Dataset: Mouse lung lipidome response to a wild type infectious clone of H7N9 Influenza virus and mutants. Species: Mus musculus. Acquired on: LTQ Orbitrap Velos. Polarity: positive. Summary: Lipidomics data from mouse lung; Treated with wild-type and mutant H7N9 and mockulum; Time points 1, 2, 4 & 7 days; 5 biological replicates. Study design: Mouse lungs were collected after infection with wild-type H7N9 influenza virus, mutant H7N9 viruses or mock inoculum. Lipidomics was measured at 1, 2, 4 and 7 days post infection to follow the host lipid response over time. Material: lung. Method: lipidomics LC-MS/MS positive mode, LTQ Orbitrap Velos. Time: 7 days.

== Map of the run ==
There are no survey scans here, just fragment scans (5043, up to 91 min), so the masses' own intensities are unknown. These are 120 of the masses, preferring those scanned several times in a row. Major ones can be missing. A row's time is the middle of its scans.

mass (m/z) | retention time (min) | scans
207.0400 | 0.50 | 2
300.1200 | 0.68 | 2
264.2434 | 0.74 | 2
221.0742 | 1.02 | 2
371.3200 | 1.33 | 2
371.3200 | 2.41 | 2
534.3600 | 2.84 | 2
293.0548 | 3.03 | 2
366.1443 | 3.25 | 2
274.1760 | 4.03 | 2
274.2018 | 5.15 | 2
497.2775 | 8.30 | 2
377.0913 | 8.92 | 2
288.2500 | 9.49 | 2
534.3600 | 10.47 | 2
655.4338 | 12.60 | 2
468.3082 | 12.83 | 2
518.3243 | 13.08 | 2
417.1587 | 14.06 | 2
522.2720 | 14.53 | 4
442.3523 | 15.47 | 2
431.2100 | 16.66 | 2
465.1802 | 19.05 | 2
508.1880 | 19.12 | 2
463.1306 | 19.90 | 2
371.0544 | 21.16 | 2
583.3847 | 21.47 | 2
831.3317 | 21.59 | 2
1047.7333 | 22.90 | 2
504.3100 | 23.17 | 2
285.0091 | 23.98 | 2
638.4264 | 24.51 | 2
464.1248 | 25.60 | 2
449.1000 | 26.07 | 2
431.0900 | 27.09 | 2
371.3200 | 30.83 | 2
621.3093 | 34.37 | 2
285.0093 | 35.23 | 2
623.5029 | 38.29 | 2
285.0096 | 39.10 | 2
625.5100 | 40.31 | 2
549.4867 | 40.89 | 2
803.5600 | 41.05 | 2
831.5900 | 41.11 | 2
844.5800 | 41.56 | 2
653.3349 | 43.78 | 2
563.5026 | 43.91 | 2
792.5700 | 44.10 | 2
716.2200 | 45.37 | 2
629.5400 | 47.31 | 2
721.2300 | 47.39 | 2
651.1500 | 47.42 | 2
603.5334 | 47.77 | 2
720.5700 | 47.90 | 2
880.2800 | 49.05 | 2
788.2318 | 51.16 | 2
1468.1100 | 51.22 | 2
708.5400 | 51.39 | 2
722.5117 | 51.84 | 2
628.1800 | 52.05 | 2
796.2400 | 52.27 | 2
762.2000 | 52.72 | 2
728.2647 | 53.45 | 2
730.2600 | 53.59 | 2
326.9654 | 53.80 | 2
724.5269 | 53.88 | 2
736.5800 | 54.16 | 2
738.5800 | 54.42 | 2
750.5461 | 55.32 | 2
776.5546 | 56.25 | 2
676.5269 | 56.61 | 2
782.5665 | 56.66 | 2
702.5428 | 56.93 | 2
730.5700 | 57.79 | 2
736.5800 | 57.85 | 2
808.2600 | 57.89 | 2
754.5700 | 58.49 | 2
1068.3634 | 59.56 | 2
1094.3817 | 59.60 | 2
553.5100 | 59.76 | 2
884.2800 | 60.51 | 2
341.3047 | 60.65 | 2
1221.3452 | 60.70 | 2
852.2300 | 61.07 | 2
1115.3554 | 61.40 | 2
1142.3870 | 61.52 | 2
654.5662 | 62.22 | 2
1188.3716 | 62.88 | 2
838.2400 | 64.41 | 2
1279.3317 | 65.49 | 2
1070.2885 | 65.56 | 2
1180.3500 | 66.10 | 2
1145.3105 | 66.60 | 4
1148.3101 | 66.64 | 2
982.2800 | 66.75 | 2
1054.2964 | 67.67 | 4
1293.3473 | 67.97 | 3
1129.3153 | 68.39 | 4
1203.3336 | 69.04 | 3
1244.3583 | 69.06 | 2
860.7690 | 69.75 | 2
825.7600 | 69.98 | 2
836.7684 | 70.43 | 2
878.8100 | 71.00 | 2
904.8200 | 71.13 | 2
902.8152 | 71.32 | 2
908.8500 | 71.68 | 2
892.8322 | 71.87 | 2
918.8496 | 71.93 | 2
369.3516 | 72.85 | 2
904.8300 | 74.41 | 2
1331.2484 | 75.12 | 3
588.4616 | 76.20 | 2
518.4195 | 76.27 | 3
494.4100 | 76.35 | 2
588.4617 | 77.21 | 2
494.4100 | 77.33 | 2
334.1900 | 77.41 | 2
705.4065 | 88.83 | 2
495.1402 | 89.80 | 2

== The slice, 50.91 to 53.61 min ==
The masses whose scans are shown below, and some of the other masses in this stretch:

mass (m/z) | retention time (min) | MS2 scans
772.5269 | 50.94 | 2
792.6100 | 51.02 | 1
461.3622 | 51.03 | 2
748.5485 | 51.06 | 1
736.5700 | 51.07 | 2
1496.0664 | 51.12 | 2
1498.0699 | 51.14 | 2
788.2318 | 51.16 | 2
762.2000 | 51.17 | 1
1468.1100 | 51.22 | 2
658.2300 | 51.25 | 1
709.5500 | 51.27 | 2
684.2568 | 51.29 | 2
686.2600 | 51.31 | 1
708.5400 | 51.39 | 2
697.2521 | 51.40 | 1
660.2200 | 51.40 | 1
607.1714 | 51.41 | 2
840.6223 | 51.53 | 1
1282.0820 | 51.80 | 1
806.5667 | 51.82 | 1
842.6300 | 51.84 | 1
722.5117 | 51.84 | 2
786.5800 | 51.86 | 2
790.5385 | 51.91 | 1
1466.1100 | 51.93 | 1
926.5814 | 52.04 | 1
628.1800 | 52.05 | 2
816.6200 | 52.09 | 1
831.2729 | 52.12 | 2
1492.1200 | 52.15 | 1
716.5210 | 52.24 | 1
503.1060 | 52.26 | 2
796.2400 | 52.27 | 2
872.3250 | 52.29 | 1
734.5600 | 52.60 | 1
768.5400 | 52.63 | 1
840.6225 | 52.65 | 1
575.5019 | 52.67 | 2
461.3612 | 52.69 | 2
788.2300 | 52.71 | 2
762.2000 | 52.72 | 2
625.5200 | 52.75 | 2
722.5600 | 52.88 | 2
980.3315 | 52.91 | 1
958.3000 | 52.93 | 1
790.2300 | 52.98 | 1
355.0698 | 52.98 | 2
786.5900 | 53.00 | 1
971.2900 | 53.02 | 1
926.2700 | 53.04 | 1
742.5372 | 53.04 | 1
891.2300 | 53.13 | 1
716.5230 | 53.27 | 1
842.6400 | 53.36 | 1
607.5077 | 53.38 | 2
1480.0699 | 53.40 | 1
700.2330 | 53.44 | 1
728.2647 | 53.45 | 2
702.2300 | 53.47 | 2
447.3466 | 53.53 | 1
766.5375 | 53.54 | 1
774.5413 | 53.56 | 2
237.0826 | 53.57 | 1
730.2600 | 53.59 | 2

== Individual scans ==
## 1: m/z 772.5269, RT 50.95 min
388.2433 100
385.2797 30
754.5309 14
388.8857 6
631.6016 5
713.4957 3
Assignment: Ion formula C45H75NO7P+; adduct and structure open. A better scan would help confirm this.

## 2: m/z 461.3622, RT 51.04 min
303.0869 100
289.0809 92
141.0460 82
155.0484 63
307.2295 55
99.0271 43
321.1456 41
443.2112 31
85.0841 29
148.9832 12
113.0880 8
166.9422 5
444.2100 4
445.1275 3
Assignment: Tentative composition C29H49O4+. A better scan would help confirm this. Some main peaks are unassigned, so the spectrum may be mixed.

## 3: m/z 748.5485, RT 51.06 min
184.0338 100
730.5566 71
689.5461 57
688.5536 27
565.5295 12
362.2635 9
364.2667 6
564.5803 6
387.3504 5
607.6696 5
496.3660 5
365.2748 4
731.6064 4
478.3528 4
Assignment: Tentative composition C40H79NO9P+. A better scan would help confirm this.

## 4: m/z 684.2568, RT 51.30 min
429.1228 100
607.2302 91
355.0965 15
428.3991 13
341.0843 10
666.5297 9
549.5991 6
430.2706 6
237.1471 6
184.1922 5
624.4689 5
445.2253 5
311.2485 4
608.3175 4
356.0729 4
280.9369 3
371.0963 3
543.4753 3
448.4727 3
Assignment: Likely siloxane background ion. A better scan would help confirm this.

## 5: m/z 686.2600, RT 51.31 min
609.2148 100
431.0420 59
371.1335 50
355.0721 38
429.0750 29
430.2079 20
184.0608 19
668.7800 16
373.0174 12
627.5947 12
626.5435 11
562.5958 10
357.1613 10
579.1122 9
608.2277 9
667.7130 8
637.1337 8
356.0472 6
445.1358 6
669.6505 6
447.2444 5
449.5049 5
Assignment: Ranked ion formulas (unconfirmed): C26H44N3O18+ 0.26.

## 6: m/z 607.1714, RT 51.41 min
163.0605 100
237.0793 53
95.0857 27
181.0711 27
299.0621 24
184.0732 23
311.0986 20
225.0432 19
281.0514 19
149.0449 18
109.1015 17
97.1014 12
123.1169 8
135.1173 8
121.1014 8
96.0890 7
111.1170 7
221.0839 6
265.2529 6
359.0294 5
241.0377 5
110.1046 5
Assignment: Fragments with one fitting formula: 135.1173 C10H15+, 123.1169 C9H15+, 121.1014 C9H13+, 111.1170 C8H15+, 109.1015 C8H13+, 97.1014 C7H13+, 95.0857 C7H11+.

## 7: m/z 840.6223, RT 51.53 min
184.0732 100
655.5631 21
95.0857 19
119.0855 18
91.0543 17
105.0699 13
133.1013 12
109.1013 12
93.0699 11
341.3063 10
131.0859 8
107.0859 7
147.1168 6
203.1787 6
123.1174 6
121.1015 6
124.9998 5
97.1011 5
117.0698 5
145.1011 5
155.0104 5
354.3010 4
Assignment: Fragments with one fitting formula: 147.1168 C11H15+, 133.1013 C10H13+, 131.0859 C10H11+, 123.1174 C9H15+, 121.1015 C9H13+, 119.0855 C9H11+, 109.1013 C8H13+, 107.0859 C8H11+, 105.0699 C8H9+, 97.1011 C7H13+, 95.0857 C7H11+, 93.0699 C7H9+, 91.0543 C7H7+. Possible markers: 91.0543 (benzyl or tropylium).

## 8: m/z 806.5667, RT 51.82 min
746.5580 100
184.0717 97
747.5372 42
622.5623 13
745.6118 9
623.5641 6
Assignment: Tentative composition C46H81NO8P+.

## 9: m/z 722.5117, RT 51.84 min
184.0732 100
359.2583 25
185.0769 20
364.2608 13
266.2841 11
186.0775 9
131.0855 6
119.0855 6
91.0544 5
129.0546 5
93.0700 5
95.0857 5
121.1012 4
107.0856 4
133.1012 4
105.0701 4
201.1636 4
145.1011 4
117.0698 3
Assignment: Ion formula C41H73NO7P+; adduct and structure open. Class: Glycerophospholipids.
Peak assignments:
  m/z 91.0544 C7H7+
  m/z 93.0700 C7H9+
  m/z 95.0857 C7H11+
  m/z 107.0856 C8H11+
  m/z 119.0855 C9H11+
  m/z 121.1012 C9H13+
  m/z 129.0546 C6H9O3+
  m/z 131.0855 C10H11+
  m/z 184.0732 C5H15NO4P+
  m/z 266.2841 C18H36N+
  m/z 359.2583 C23H35O3+
  m/z 364.2608 C18H39NO4P+

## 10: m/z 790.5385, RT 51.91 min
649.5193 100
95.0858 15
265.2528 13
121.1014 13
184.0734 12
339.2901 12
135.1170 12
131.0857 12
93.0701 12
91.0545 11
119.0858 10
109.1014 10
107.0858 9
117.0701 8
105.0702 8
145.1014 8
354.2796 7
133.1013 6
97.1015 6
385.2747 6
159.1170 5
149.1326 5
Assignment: Ion formula C45H77NO8P+; adduct and structure open. Class: Glycerophospholipids.
Peak assignments:
  m/z 91.0545 C7H7+
  m/z 93.0701 C7H9+
  m/z 95.0858 C7H11+
  m/z 97.1015 C7H13+
  m/z 105.0702 C8H9+
  m/z 107.0858 C8H11+
  m/z 109.1014 C8H13+
  m/z 117.0701 C9H9+
  m/z 119.0858 C9H11+
  m/z 121.1014 C9H13+
  m/z 131.0857 C10H11+
  m/z 133.1013 C10H13+
  m/z 135.1170 C10H15+
  m/z 145.1014 C11H13+
  m/z 149.1326 C11H17+
  m/z 159.1170 C12H15+
  m/z 184.0734 C5H15NO4P+
  m/z 265.2528 C18H33O+
  m/z 339.2901 C21H39O3+
  m/z 354.2796 C24H36NO+
  m/z 385.2747 C25H37O3+
  m/z 649.5193 C43H69O4+

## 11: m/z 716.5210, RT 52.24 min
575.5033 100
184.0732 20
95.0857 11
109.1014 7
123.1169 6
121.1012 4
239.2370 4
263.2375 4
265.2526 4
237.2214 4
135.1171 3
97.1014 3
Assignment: Ion formula C39H75NO8P+; adduct and structure open. Class: Glycerophospholipids.
Peak assignments:
  m/z 95.0857 C7H11+
  m/z 109.1014 C8H13+
  m/z 121.1012 C9H13+
  m/z 123.1169 C9H15+
  m/z 184.0732 C5H15NO4P+
  m/z 239.2370 C16H31O+
  m/z 263.2375 C18H31O+
  m/z 575.5033 C37H67O4+

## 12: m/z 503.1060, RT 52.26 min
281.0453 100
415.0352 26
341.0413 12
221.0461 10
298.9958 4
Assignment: Likely siloxane background ion. A better scan would help confirm this.

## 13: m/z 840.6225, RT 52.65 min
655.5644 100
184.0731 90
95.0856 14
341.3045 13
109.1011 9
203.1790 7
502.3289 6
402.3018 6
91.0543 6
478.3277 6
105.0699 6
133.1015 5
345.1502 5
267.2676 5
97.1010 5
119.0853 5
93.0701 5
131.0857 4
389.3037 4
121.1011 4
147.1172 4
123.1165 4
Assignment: Fragments with one fitting formula: 133.1015 C10H13+, 109.1011 C8H13+, 105.0699 C8H9+, 95.0856 C7H11+, 91.0543 C7H7+.

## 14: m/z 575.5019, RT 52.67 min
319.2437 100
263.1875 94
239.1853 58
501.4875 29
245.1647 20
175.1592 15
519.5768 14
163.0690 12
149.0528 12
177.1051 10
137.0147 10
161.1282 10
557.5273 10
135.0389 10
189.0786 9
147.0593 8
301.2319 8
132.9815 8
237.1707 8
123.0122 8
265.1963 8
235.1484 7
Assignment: Ion formula C37H67O4+; adduct and structure open. A better scan would help confirm this.

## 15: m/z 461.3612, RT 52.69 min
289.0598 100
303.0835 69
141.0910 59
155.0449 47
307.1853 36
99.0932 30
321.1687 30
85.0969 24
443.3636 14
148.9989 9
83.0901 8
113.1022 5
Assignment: Tentative composition C29H49O4+. A better scan would help confirm this. Some main peaks are unassigned, so the spectrum may be mixed.

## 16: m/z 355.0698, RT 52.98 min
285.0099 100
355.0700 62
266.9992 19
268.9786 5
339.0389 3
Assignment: Likely siloxane background ion.

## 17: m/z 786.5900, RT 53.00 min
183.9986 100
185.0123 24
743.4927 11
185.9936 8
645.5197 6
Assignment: Tentative composition C44H83NO8P+. The selected precursor is its M+2 isotope peak.

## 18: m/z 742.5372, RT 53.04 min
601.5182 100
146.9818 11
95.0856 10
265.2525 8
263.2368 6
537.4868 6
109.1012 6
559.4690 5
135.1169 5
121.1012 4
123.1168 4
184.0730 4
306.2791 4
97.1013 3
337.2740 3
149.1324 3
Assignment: Ion formula C41H77NO8P+; adduct and structure open. Class: Glycerophospholipids.
Peak assignments:
  m/z 95.0856 C7H11+
  m/z 109.1012 C8H13+
  m/z 121.1012 C9H13+
  m/z 123.1168 C9H15+
  m/z 135.1169 C10H15+
  m/z 184.0730 C5H15NO4P+
  m/z 263.2368 C18H31O+
  m/z 265.2525 C18H33O+
  m/z 537.4868 C34H65O4+
  m/z 601.5182 C39H69O4+

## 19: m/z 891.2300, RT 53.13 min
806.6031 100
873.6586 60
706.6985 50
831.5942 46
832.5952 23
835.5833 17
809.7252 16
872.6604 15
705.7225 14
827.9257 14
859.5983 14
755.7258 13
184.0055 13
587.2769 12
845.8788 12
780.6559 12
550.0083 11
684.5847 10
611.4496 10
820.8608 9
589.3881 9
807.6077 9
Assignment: Tentative composition C42H44NaO20+. Some main peaks are unassigned, so the spectrum may be mixed.

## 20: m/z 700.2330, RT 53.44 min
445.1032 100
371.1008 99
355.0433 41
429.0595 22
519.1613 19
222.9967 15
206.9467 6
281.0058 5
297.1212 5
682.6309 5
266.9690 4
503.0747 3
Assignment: Unassigned.

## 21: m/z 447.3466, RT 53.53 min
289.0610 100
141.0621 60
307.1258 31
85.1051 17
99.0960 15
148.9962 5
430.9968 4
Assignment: Tentative composition C28H47O4+. Some main peaks are unassigned, so the spectrum may be mixed.

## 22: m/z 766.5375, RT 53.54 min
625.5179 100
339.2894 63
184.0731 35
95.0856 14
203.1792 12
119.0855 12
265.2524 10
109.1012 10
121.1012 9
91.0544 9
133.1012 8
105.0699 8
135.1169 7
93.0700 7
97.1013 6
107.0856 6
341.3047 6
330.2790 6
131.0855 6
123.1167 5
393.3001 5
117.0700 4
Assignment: Ion formula C43H77NO8P+; adduct and structure open. Class: Glycerophospholipids.
Peak assignments:
  m/z 91.0544 C7H7+
  m/z 93.0700 C7H9+
  m/z 95.0856 C7H11+
  m/z 97.1013 C7H13+
  m/z 105.0699 C8H9+
  m/z 107.0856 C8H11+
  m/z 109.1012 C8H13+
  m/z 117.0700 C9H9+
  m/z 119.0855 C9H11+
  m/z 121.1012 C9H13+
  m/z 123.1167 C9H15+
  m/z 131.0855 C10H11+
  m/z 133.1012 C10H13+
  m/z 135.1169 C10H15+
  m/z 184.0731 C5H15NO4P+
  m/z 203.1792 C15H23+
  m/z 265.2524 C18H33O+
  m/z 330.2790 C22H36NO+
  m/z 339.2894 C21H39O3+
  m/z 341.3047 C21H41O3+
  m/z 393.3001 C24H41O4+

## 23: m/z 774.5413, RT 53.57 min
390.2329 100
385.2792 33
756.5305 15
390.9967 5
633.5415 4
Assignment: Tentative composition C45H77NO7P+. A better scan would help confirm this.
Peak assignments:
  m/z 756.5305 C45H75NO6P+

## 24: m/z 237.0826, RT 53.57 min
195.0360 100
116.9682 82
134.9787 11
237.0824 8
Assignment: Likely inorganic or metal-containing ion.

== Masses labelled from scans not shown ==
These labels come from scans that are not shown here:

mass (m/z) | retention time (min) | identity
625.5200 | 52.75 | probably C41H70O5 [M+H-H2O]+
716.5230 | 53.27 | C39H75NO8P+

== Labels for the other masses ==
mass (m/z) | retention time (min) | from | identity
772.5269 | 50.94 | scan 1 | probably C45H75NO7P+
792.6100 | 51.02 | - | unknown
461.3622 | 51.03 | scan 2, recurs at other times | tentatively C29H49O4+ (the spectrum may be mixed) (perhaps background, or a peak's tail)
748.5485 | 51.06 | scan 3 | tentatively C40H79NO9P+
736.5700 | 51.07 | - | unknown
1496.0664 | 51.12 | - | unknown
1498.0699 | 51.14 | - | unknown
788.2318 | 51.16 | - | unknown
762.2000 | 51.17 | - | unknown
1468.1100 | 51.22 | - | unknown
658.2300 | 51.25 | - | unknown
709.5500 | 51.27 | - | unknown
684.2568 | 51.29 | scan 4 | probably a siloxane background ion
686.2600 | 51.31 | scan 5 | unknown
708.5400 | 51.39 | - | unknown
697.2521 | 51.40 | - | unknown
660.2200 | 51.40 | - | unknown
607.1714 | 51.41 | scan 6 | unknown
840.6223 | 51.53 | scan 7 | unknown
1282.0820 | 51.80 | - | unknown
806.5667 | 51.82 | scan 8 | tentatively C46H81NO8P+
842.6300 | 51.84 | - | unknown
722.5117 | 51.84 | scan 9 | C41H73NO7P+
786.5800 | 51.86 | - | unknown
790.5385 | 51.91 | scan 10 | C45H77NO8P+
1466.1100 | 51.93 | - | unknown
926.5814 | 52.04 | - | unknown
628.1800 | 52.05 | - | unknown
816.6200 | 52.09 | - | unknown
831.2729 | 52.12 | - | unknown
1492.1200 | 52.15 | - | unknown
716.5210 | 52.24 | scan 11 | C39H75NO8P+
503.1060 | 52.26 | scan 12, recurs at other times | probably a siloxane background ion (perhaps background, or a peak's tail)
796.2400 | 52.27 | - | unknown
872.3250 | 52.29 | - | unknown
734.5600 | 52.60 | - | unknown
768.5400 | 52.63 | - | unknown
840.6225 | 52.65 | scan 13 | unknown
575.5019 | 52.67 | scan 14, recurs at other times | probably C37H67O4+ (perhaps background, or a peak's tail)
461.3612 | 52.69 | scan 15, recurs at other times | tentatively C29H49O4+ (the spectrum may be mixed) (perhaps background, or a peak's tail)
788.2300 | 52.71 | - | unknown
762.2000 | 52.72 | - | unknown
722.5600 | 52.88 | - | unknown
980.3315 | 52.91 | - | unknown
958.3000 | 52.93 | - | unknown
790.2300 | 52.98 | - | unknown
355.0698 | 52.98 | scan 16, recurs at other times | probably a siloxane background ion (perhaps background, or a peak's tail)
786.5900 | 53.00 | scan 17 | perhaps an isotope peak of C44H83NO8P+
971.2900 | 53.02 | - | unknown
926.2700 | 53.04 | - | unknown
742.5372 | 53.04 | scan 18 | C41H77NO8P+
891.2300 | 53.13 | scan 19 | tentatively C42H44NaO20+ (the spectrum may be mixed)
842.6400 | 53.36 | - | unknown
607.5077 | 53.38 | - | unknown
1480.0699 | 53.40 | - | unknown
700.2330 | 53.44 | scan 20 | unknown
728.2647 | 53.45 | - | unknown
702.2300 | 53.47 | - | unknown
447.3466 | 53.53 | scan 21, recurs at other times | tentatively C28H47O4+ (the spectrum may be mixed) (perhaps background, or a peak's tail)
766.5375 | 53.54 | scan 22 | C43H77NO8P+
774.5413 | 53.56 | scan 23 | tentatively C45H77NO7P+
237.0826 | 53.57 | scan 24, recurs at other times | probably an inorganic or metal-containing ion (perhaps background, or a peak's tail)
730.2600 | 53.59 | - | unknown